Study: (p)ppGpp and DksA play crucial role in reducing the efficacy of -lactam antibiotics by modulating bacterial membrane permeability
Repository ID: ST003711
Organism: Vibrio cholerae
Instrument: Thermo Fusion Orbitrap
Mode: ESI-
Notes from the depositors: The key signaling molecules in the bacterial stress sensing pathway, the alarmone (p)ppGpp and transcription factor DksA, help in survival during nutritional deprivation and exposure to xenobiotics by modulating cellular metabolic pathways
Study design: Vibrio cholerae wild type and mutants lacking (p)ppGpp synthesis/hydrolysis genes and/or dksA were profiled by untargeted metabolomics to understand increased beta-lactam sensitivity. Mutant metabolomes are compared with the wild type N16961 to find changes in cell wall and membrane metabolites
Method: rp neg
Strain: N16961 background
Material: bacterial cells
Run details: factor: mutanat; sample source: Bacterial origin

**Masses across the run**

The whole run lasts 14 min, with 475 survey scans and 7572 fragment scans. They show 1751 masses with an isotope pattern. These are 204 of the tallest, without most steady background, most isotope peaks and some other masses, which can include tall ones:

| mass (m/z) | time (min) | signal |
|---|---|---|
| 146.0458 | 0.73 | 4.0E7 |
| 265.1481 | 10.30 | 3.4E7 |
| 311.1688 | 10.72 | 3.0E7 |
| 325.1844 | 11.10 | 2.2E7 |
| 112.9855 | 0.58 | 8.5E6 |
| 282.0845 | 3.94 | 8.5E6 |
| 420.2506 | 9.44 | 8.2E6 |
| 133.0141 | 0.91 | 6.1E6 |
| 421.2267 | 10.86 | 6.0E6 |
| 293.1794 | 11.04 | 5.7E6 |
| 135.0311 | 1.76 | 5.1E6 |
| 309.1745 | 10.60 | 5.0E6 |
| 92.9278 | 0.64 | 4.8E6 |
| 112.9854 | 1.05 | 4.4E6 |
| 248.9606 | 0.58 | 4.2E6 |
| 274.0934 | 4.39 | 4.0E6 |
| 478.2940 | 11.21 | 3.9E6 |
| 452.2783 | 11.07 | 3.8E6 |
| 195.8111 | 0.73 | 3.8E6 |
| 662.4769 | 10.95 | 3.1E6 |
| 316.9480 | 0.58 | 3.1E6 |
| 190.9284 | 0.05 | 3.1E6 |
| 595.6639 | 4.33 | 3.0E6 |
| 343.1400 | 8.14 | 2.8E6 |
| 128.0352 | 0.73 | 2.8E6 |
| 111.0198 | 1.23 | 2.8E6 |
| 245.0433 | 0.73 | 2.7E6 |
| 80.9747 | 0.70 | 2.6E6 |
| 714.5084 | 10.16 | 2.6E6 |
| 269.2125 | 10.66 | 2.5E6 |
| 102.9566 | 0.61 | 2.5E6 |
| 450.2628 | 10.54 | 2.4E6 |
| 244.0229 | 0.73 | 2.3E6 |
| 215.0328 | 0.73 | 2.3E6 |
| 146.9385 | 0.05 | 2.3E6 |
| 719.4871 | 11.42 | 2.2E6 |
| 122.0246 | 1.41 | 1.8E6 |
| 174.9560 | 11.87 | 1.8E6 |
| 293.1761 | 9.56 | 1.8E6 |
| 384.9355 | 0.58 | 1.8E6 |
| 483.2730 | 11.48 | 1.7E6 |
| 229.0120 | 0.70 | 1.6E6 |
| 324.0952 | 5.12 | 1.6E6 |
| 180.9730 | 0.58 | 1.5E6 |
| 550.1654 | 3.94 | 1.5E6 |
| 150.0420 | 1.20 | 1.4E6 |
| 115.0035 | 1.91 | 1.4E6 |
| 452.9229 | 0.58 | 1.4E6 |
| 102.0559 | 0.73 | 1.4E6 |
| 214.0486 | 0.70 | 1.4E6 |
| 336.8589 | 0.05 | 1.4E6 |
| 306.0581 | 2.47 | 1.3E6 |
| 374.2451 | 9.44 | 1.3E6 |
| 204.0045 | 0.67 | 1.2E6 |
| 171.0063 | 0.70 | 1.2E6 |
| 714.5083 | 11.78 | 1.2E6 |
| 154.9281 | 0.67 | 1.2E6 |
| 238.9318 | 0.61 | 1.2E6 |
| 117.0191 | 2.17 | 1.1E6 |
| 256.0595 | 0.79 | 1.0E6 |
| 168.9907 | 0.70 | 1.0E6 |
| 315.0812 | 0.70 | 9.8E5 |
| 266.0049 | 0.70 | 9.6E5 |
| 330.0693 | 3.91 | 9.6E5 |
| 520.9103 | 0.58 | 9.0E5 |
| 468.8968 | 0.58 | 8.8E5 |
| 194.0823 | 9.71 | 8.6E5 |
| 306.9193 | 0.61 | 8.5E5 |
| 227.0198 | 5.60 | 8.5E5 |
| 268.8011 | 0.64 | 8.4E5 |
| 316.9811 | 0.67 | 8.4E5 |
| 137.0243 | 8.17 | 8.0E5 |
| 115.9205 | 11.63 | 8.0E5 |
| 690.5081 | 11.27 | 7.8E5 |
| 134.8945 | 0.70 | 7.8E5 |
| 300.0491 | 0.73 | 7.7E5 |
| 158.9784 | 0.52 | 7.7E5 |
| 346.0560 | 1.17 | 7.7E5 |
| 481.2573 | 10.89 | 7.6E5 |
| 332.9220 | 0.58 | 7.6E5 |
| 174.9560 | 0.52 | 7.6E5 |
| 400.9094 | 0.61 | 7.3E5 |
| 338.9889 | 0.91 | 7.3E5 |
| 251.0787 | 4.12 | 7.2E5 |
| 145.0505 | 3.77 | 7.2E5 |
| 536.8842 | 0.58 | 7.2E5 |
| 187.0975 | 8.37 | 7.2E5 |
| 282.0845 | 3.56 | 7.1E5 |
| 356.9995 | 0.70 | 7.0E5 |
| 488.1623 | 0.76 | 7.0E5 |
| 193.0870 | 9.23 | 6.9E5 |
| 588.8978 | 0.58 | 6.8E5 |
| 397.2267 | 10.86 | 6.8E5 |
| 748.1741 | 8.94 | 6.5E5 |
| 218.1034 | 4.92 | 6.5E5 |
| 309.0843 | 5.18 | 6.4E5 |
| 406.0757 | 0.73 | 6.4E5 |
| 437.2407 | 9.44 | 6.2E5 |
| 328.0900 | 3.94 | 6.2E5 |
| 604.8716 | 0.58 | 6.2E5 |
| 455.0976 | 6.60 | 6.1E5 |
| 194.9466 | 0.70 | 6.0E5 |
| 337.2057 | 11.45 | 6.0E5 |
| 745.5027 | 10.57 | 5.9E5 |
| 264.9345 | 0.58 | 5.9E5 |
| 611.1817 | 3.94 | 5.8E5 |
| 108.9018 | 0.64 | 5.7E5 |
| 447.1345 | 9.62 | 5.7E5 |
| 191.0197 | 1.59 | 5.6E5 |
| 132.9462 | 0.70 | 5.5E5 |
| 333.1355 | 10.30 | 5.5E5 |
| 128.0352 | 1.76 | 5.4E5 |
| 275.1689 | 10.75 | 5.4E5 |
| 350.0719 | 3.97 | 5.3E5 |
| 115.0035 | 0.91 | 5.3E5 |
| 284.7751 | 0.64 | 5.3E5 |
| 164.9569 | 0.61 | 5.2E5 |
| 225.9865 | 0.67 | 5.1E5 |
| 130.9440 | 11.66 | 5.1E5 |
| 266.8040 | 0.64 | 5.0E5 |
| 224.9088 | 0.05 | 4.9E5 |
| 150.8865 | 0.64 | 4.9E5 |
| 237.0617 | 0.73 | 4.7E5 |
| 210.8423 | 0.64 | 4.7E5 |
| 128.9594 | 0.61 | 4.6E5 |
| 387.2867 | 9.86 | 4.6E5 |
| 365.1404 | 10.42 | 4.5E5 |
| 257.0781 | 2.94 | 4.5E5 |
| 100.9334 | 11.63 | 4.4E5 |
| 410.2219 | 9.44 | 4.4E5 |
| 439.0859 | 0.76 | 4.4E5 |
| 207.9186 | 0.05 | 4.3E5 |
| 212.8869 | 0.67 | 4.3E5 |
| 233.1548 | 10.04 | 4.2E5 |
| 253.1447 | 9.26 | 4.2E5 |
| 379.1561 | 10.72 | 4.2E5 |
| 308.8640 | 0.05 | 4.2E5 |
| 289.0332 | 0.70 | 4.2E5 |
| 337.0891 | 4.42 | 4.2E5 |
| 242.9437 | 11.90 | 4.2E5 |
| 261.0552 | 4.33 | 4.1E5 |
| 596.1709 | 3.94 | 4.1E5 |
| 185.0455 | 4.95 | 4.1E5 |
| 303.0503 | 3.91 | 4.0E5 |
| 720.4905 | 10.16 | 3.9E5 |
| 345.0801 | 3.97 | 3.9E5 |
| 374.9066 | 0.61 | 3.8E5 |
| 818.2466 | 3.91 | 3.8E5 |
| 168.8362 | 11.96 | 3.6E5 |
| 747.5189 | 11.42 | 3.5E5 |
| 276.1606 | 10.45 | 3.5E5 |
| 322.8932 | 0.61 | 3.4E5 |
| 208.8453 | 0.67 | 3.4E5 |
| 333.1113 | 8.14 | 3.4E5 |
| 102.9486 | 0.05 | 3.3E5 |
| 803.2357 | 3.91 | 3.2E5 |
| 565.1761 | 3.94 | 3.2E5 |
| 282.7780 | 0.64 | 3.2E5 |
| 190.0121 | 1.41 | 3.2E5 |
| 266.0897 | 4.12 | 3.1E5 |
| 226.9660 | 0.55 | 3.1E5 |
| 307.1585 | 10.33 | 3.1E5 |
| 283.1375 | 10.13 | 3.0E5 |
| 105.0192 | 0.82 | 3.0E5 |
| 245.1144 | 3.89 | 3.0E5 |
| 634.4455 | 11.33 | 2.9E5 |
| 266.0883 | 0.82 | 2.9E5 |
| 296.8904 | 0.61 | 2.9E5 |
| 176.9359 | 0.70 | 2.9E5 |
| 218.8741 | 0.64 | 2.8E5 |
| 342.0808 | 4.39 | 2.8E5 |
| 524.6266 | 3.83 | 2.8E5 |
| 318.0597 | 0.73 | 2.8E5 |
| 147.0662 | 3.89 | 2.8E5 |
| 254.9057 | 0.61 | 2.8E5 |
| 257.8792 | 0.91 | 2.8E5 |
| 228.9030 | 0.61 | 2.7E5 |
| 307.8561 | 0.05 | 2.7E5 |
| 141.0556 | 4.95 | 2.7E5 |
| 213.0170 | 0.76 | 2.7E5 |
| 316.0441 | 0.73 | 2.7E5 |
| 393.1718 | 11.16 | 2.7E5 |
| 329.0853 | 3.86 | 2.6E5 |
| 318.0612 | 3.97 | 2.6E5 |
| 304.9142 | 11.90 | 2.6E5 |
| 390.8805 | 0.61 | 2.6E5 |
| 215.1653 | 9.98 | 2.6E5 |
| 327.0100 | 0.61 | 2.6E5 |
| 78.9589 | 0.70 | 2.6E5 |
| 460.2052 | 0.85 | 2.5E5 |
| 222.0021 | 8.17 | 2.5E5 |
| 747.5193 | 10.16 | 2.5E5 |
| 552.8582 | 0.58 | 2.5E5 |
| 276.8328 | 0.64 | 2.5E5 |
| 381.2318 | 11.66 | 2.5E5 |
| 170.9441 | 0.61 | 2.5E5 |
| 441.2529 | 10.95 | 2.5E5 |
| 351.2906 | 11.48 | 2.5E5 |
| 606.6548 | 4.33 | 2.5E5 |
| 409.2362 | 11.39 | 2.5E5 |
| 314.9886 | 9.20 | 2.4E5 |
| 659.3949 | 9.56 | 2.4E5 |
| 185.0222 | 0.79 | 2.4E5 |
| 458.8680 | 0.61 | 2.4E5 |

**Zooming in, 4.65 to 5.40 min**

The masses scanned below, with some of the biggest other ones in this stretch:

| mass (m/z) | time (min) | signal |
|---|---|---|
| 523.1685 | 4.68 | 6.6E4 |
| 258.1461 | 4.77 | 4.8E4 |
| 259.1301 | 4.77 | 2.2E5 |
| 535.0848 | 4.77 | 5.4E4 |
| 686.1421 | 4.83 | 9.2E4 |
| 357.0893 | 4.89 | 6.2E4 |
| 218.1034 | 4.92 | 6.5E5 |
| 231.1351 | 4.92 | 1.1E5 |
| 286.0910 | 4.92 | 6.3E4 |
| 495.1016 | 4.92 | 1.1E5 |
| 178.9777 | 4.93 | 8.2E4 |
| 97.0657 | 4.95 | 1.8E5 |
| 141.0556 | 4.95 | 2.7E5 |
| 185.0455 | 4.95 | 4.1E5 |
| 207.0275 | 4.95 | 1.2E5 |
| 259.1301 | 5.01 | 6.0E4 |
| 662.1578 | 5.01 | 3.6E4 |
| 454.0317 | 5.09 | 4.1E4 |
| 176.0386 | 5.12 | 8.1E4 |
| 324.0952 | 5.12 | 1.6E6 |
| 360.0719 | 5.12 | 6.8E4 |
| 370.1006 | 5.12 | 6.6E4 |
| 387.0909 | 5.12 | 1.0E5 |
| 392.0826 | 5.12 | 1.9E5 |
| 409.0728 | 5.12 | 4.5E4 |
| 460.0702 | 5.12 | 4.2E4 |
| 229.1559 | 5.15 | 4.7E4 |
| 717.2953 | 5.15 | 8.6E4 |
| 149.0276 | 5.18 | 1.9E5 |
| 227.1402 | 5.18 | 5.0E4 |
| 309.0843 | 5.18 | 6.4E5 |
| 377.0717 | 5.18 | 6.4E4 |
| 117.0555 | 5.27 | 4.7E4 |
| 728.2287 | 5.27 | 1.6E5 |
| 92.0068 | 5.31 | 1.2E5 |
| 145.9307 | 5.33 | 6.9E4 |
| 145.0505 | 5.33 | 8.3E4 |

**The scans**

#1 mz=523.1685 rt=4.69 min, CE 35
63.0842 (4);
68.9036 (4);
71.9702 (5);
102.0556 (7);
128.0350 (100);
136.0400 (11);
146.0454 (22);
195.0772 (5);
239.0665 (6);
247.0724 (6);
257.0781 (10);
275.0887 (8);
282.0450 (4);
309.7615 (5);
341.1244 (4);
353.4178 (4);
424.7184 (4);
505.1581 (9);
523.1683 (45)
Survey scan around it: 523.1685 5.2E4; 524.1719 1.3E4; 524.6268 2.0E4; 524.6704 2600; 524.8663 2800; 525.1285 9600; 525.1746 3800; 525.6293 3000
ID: C22H27N4O11-; most likely C22H28N4O11 as [M-H]-. No structure assigned. (p = 0.91).
Peaks:
  523.1683 = precursor
  505.1581 = C22H25N4O10- (loss of H2O)
  275.0887 = C10H15N2O7-
  257.0781 = C10H13N2O6-
  247.0724 = C12H11N2O4-
  239.0665 = C10H11N2O5-
  195.0772 = C9H11N2O3-
  146.0454 = C5H8NO4-
  136.0400 = C7H6NO2-
  128.0350 = C5H6NO3-
  102.0556 = C4H8NO2-
Chance of each structure for C22H28N4O11 [M-H]-:
  49% Nc1ccc(C(=O)NC(CCC(=O)NC(CCC(=O)NC(CCC(=O)O)C(=O)O)C(=O)O)C(=O)O)cc1
  3% Nc1ccc(C(=O)NC(CCC(=O)O)C(=O)NC(CCC(=O)O)C(=O)NC(CCC(=O)O)C(=O)O)cc1
  48% other

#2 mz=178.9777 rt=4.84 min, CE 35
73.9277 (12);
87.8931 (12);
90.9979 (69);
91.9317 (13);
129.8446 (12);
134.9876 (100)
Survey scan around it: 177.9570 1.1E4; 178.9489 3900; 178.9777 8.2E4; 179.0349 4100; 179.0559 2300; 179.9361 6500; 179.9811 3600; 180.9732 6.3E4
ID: Likely inorganic or metal-containing ion. (p = 0.65)

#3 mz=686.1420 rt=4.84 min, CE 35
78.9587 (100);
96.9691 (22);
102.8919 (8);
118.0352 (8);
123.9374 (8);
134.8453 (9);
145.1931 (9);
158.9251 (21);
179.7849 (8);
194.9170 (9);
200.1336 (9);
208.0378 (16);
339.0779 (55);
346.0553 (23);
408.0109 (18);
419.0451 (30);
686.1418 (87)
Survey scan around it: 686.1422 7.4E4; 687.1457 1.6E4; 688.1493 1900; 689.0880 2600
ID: C21H35N7O13P2S, [M-H]-: 3'-Dephosphocoenzyme A or an isomer (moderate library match). CC(C)(COP(=O)(O)OP(=O)(O)OCC1OC(n2cnc3c(N)ncnc32)C(O)C1O)C(O)C(=O)NCCC(=O)NCCS. (Nucleosides, nucleotides, and analogues > Purine nucleotides).
Peaks:
  686.1418 = precursor
  96.9691 = H2O4P-
  78.9587 = O3P-

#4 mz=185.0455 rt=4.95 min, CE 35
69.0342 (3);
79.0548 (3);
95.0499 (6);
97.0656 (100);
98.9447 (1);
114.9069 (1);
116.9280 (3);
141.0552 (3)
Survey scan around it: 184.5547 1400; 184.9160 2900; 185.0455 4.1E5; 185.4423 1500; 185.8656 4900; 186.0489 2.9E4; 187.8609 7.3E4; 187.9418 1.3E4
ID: C8H9O5-; most likely C8H10O5 as [M-H]-. No structure assigned. (p = 0.97).
Peaks:
  97.0656 = C6H9O- (loss of C2O4)
  95.0499 = C6H7O- (loss of C2H2O4)
Chance of each structure for C8H10O5 [M-H]-:
  10% 3-(2-hydroxy-4-methyl-5-oxo-2H-furan-3-yl)propanoic acid, CC1=C(CCC(=O)O)C(O)OC1=O
  90% other

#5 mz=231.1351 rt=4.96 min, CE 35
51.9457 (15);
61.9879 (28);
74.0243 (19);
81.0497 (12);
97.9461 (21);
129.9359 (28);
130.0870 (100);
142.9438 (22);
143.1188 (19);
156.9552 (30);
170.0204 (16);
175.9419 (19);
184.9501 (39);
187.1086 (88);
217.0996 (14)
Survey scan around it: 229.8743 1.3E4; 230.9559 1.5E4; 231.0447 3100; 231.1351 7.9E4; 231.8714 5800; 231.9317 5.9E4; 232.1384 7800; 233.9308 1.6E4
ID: The ion is C10H19N2O4-. (p = 1.00). Class: Carboxylic acids and derivatives.
Peaks:
  187.1086 = C8H15N2O3- (loss of C2H4O)
  143.1188 = C7H15N2O- (loss of C3H4O3)
  130.0870 = C6H12NO2- (loss of C4H7NO2)
  74.0243 = C2H4NO2- (loss of C8H15NO2)

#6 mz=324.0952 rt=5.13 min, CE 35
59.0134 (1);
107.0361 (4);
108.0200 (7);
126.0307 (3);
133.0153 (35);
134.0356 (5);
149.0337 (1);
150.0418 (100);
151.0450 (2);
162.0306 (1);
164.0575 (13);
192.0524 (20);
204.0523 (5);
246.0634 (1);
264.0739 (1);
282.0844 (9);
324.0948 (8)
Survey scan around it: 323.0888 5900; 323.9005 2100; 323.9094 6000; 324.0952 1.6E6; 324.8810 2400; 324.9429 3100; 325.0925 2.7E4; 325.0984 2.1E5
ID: The ion is C12H14N5O6-. (p = 1.00). Class: Purine nucleosides.
Peaks:
  324.0948 = precursor
  282.0844 = C10H12N5O5- (loss of C2H2O)
  204.0523 = C8H6N5O2- (loss of C4H8O4)
  192.0524 = C7H6N5O2- (loss of C5H8O4)
  164.0575 = C6H6N5O- (loss of C6H8O5)
  150.0418 = C5H4N5O- (loss of C7H10O5)
  134.0356 = C6H4N3O- (loss of C6H10N2O5)
  108.0200 = C4H2N3O-

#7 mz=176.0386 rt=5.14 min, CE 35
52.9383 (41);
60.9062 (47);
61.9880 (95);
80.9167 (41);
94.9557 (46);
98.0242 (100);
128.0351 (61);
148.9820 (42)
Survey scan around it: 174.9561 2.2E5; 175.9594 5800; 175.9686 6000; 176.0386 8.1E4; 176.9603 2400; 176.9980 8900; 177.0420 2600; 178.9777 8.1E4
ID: Tentative composition C6H10NO3S-. (p = 0.67).
Peaks:
  128.0351 = C5H6NO3- (loss of CH4S)
  98.0242 = C4H4NO2- (loss of C2H6OS)

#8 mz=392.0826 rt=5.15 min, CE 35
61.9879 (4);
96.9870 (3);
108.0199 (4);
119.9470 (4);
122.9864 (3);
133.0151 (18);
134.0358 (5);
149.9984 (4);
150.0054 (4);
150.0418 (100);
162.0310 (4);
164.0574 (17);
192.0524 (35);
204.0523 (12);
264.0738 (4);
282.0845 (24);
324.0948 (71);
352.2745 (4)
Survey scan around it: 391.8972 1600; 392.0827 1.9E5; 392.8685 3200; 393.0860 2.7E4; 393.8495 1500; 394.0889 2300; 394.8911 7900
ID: Elutes with scan 6, and the two masses fit one molecule, C12H15N5O6, as [M-H]- there and [M-H+HCOONa]- here. That would make the ion C13H15N5NaO8-.
Peaks:
  324.0948 = C12H14N5O6- (loss of CHNaO2)
  282.0845 = C10H12N5O5- (loss of C3H3NaO3)
  264.0738 = C10H10N5O4- (loss of C3H5NaO4)
  204.0523 = C8H6N5O2- (loss of C5H9NaO6)
  192.0524 = C7H6N5O2-
  164.0574 = C6H6N5O-
  150.0418 = C5H4N5O-
  134.0358 = C6H4N3O-

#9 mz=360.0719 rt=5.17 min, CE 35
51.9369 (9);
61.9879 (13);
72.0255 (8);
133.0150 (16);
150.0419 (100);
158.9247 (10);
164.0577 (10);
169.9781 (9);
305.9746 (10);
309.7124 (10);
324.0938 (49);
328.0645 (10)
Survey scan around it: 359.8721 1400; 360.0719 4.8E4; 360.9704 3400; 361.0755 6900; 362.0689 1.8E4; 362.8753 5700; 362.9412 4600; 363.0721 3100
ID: Elutes with scan 8, and the two masses fit one molecule, C12H15N5O6, as [M-H+HCOONa]- there and [M+Cl]- here. So this ion is probably C12H15ClN5O6-.
Peaks:
  324.0938 = C12H14N5O6- (loss of HCl)
  164.0577 = C6H6N5O- (loss of C6H9ClO5)
  150.0419 = C5H4N5O-

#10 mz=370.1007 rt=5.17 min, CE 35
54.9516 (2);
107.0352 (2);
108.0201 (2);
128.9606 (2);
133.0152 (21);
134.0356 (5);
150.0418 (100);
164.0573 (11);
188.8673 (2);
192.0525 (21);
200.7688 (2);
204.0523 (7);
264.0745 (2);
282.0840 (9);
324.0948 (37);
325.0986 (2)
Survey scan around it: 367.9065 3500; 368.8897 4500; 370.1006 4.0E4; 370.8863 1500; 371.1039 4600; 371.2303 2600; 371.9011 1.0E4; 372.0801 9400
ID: Elutes with scan 8, and the two masses fit one molecule, C12H15N5O6, as [M-H+HCOONa]- there and [M+HCOO]- here. So this ion is probably C13H16N5O8-.
Peaks:
  324.0948 = C12H14N5O6- (loss of CH2O2)
  282.0840 = C10H12N5O5- (loss of C3H4O3)
  204.0523 = C8H6N5O2- (loss of C5H10O6)
  192.0525 = C7H6N5O2- (loss of C6H10O6)
  164.0573 = C6H6N5O-
  150.0418 = C5H4N5O-
  134.0356 = C6H4N3O-

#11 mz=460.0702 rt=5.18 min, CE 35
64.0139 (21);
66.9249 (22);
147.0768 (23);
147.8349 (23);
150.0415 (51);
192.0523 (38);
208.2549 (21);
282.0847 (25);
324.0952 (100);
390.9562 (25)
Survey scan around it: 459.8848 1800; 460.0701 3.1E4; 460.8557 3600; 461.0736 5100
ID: Unknown.

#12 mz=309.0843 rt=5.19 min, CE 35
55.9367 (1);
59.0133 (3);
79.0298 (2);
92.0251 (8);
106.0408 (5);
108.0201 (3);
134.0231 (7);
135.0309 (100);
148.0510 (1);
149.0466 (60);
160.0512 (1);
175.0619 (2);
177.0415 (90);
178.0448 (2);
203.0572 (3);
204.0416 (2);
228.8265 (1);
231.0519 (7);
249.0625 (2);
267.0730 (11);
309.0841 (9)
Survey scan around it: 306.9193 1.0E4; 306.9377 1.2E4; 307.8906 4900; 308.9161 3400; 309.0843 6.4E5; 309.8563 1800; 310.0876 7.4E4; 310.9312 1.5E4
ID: C12H13N4O6-; most likely C12H14N4O6 as [M-H]-. No structure assigned. (p = 1.00).
Peaks:
  309.0841 = precursor
  267.0730 = C10H11N4O5- (loss of C2H2O)
  231.0519 = C10H7N4O3- (loss of C2H6O3)
  177.0415 = C7H5N4O2- (loss of C5H8O4)
  149.0466 = C6H5N4O- (loss of C6H8O5)
  135.0309 = C5H3N4O- (loss of C7H10O5)
  106.0408 = C5H4N3-
  92.0251 = C4H2N3-
Chance of each structure for C12H14N4O6 [M-H]-:
  22% CC(=O)OCC1OC(n2cnc3c(=O)[nH]cnc32)C(O)C1O
  78% other

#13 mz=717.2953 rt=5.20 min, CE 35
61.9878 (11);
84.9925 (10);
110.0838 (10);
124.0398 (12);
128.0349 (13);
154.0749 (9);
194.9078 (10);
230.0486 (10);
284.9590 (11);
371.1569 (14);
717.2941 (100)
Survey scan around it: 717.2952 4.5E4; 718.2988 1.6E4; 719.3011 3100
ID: The ion is C29H45N6O15-. A better scan would help confirm this. (p = 0.92).
Peaks:
  717.2941 = precursor
  371.1569 = C15H23N4O7-
  154.0749 = C7H10N2O2-•
  128.0349 = C5H6NO3-
  124.0398 = C6H6NO2-
  84.9925 = C3HO3-

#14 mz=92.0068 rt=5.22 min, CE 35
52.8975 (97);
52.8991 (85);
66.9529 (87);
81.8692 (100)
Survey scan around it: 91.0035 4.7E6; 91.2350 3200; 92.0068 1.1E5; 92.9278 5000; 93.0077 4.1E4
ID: Likely inorganic or metal-containing ion. (p = 0.65)

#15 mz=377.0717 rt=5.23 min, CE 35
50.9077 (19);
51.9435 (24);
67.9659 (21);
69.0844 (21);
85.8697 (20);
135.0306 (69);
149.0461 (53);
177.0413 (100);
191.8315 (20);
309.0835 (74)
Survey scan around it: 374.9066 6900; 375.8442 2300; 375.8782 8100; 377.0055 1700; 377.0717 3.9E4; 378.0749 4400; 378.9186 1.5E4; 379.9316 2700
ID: Elutes with scan 12, and together they fit one molecule, C12H14N4O6, as [M-H]- there and [M-H+HCOONa]- here. So this ion is probably C13H14N4NaO8-.
Peaks:
  309.0835 = C12H13N4O6- (loss of CHNaO2)
  177.0413 = C7H5N4O2-

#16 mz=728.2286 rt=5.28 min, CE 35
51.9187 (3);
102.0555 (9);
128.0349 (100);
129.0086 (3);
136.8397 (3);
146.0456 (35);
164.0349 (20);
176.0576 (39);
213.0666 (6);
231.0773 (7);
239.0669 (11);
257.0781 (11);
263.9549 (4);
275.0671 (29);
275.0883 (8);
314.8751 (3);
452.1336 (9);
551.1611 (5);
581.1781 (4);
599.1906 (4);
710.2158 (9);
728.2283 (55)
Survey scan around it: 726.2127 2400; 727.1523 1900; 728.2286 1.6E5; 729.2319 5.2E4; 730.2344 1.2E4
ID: C30H34N9O13-; most likely C30H35N9O13 as [M-H]-. No structure assigned. (p = 0.98). Class: Carboxylic acids and derivatives.
Peaks:
  728.2283 = precursor
  710.2158 = C30H32N9O12- (loss of H2O)
  551.1611 = C23H27N4O12- (loss of C7H7N5O)
  275.0883 = C10H15N2O7-
  275.0671 = C13H11N2O5-
  239.0669 = C10H11N2O5-
  231.0773 = C12H11N2O3-
  213.0666 = C12H9N2O2-
  176.0576 = C7H6N5O-
  164.0349 = C8H6NO3-
  146.0456 = C5H8NO4-
  128.0349 = C5H6NO3-
  102.0555 = C4H8NO2-

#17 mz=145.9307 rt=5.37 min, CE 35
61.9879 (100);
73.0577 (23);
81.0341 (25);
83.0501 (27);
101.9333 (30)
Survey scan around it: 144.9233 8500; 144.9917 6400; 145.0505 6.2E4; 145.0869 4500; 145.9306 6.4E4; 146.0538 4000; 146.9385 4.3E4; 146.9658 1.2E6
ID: No confident match or formula.

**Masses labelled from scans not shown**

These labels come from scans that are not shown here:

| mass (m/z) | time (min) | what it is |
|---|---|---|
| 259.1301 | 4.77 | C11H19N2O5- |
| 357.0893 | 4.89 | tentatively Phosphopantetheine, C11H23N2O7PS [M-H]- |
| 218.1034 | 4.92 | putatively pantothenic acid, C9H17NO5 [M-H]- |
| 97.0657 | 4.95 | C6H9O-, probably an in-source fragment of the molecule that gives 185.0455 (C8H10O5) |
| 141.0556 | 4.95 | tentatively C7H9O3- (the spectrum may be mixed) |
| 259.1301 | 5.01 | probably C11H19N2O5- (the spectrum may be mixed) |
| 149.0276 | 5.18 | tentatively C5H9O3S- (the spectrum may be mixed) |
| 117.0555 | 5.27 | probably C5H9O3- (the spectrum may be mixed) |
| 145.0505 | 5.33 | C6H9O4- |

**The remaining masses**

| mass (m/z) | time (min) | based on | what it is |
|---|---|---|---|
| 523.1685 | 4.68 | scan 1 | probably C22H28N4O11 [M-H]- |
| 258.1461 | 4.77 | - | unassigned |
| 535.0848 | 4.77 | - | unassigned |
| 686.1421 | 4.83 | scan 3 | tentatively 3'-Dephosphocoenzyme A or an isomer, C21H35N7O13P2S [M-H]- |
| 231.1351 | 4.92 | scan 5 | C10H19N2O4- |
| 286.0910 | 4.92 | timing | probably [M-H+HCOONa]- of the molecule that gives 218.1034 (putatively pantothenic acid) |
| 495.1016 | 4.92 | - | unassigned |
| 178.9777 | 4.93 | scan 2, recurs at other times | probably an inorganic or metal-containing ion (perhaps background, or a peak's tail) |
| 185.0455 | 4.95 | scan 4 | probably C8H10O5 [M-H]- |
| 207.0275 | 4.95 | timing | probably [M+Na-2H]- of the molecule that gives 185.0455 (C8H10O5) |
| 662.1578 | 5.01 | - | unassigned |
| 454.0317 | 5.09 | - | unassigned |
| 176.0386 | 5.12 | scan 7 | tentatively C6H10NO3S- |
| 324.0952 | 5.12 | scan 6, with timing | probably [M-H]- of the molecule that gives 392.0826 (C12H15N5O6) |
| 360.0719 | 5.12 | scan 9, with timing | probably [M+Cl]- of the molecule that gives 392.0826 (C12H15N5O6) |
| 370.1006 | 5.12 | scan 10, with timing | probably [M+HCOO]- of the molecule that gives 392.0826 (C12H15N5O6) |
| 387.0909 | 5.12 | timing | probably [M+NO3]- of the molecule that gives 392.0826 (C12H15N5O6) |
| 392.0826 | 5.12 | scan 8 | probably C12H15N5O6 [M-H+HCOONa]- |
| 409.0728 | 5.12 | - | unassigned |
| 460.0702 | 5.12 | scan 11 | unassigned |
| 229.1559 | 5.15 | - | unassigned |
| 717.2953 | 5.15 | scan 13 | probably C29H45N6O15- |
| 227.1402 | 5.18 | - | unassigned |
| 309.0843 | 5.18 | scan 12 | probably C12H14N4O6 [M-H]- |
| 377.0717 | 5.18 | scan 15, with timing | probably [M-H+HCOONa]- of the molecule that gives 309.0843 (C12H14N4O6) |
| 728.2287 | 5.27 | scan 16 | probably C30H35N9O13 [M-H]- |
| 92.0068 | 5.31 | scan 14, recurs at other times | probably an inorganic or metal-containing ion (perhaps background, or a peak's tail) |
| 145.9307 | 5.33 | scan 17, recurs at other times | unassigned (perhaps background, or a peak's tail) |

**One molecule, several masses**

- At 4.92 min, 2 masses probably come from one molecule, putatively pantothenic acid (C9H17NO5): 218.1034 [M-H]- and 286.0910 [M-H+HCOONa]-.
- At 4.95 min, 3 masses probably come from one molecule, C8H10O5: 185.0455 [M-H]-, 207.0275 [M+Na-2H]- and 97.0657 fragment.
- At 5.12 min, 5 masses probably come from one molecule, C12H15N5O6: 392.0826 [M-H+HCOONa]-, 324.0952 [M-H]-, 370.1006 [M+HCOO]-, 360.0719 [M+Cl]- and 387.0909 [M+NO3]-.
- At 5.18 min, 2 masses probably come from one molecule, C12H14N4O6: 309.0843 [M-H]- and 377.0717 [M-H+HCOONa]-.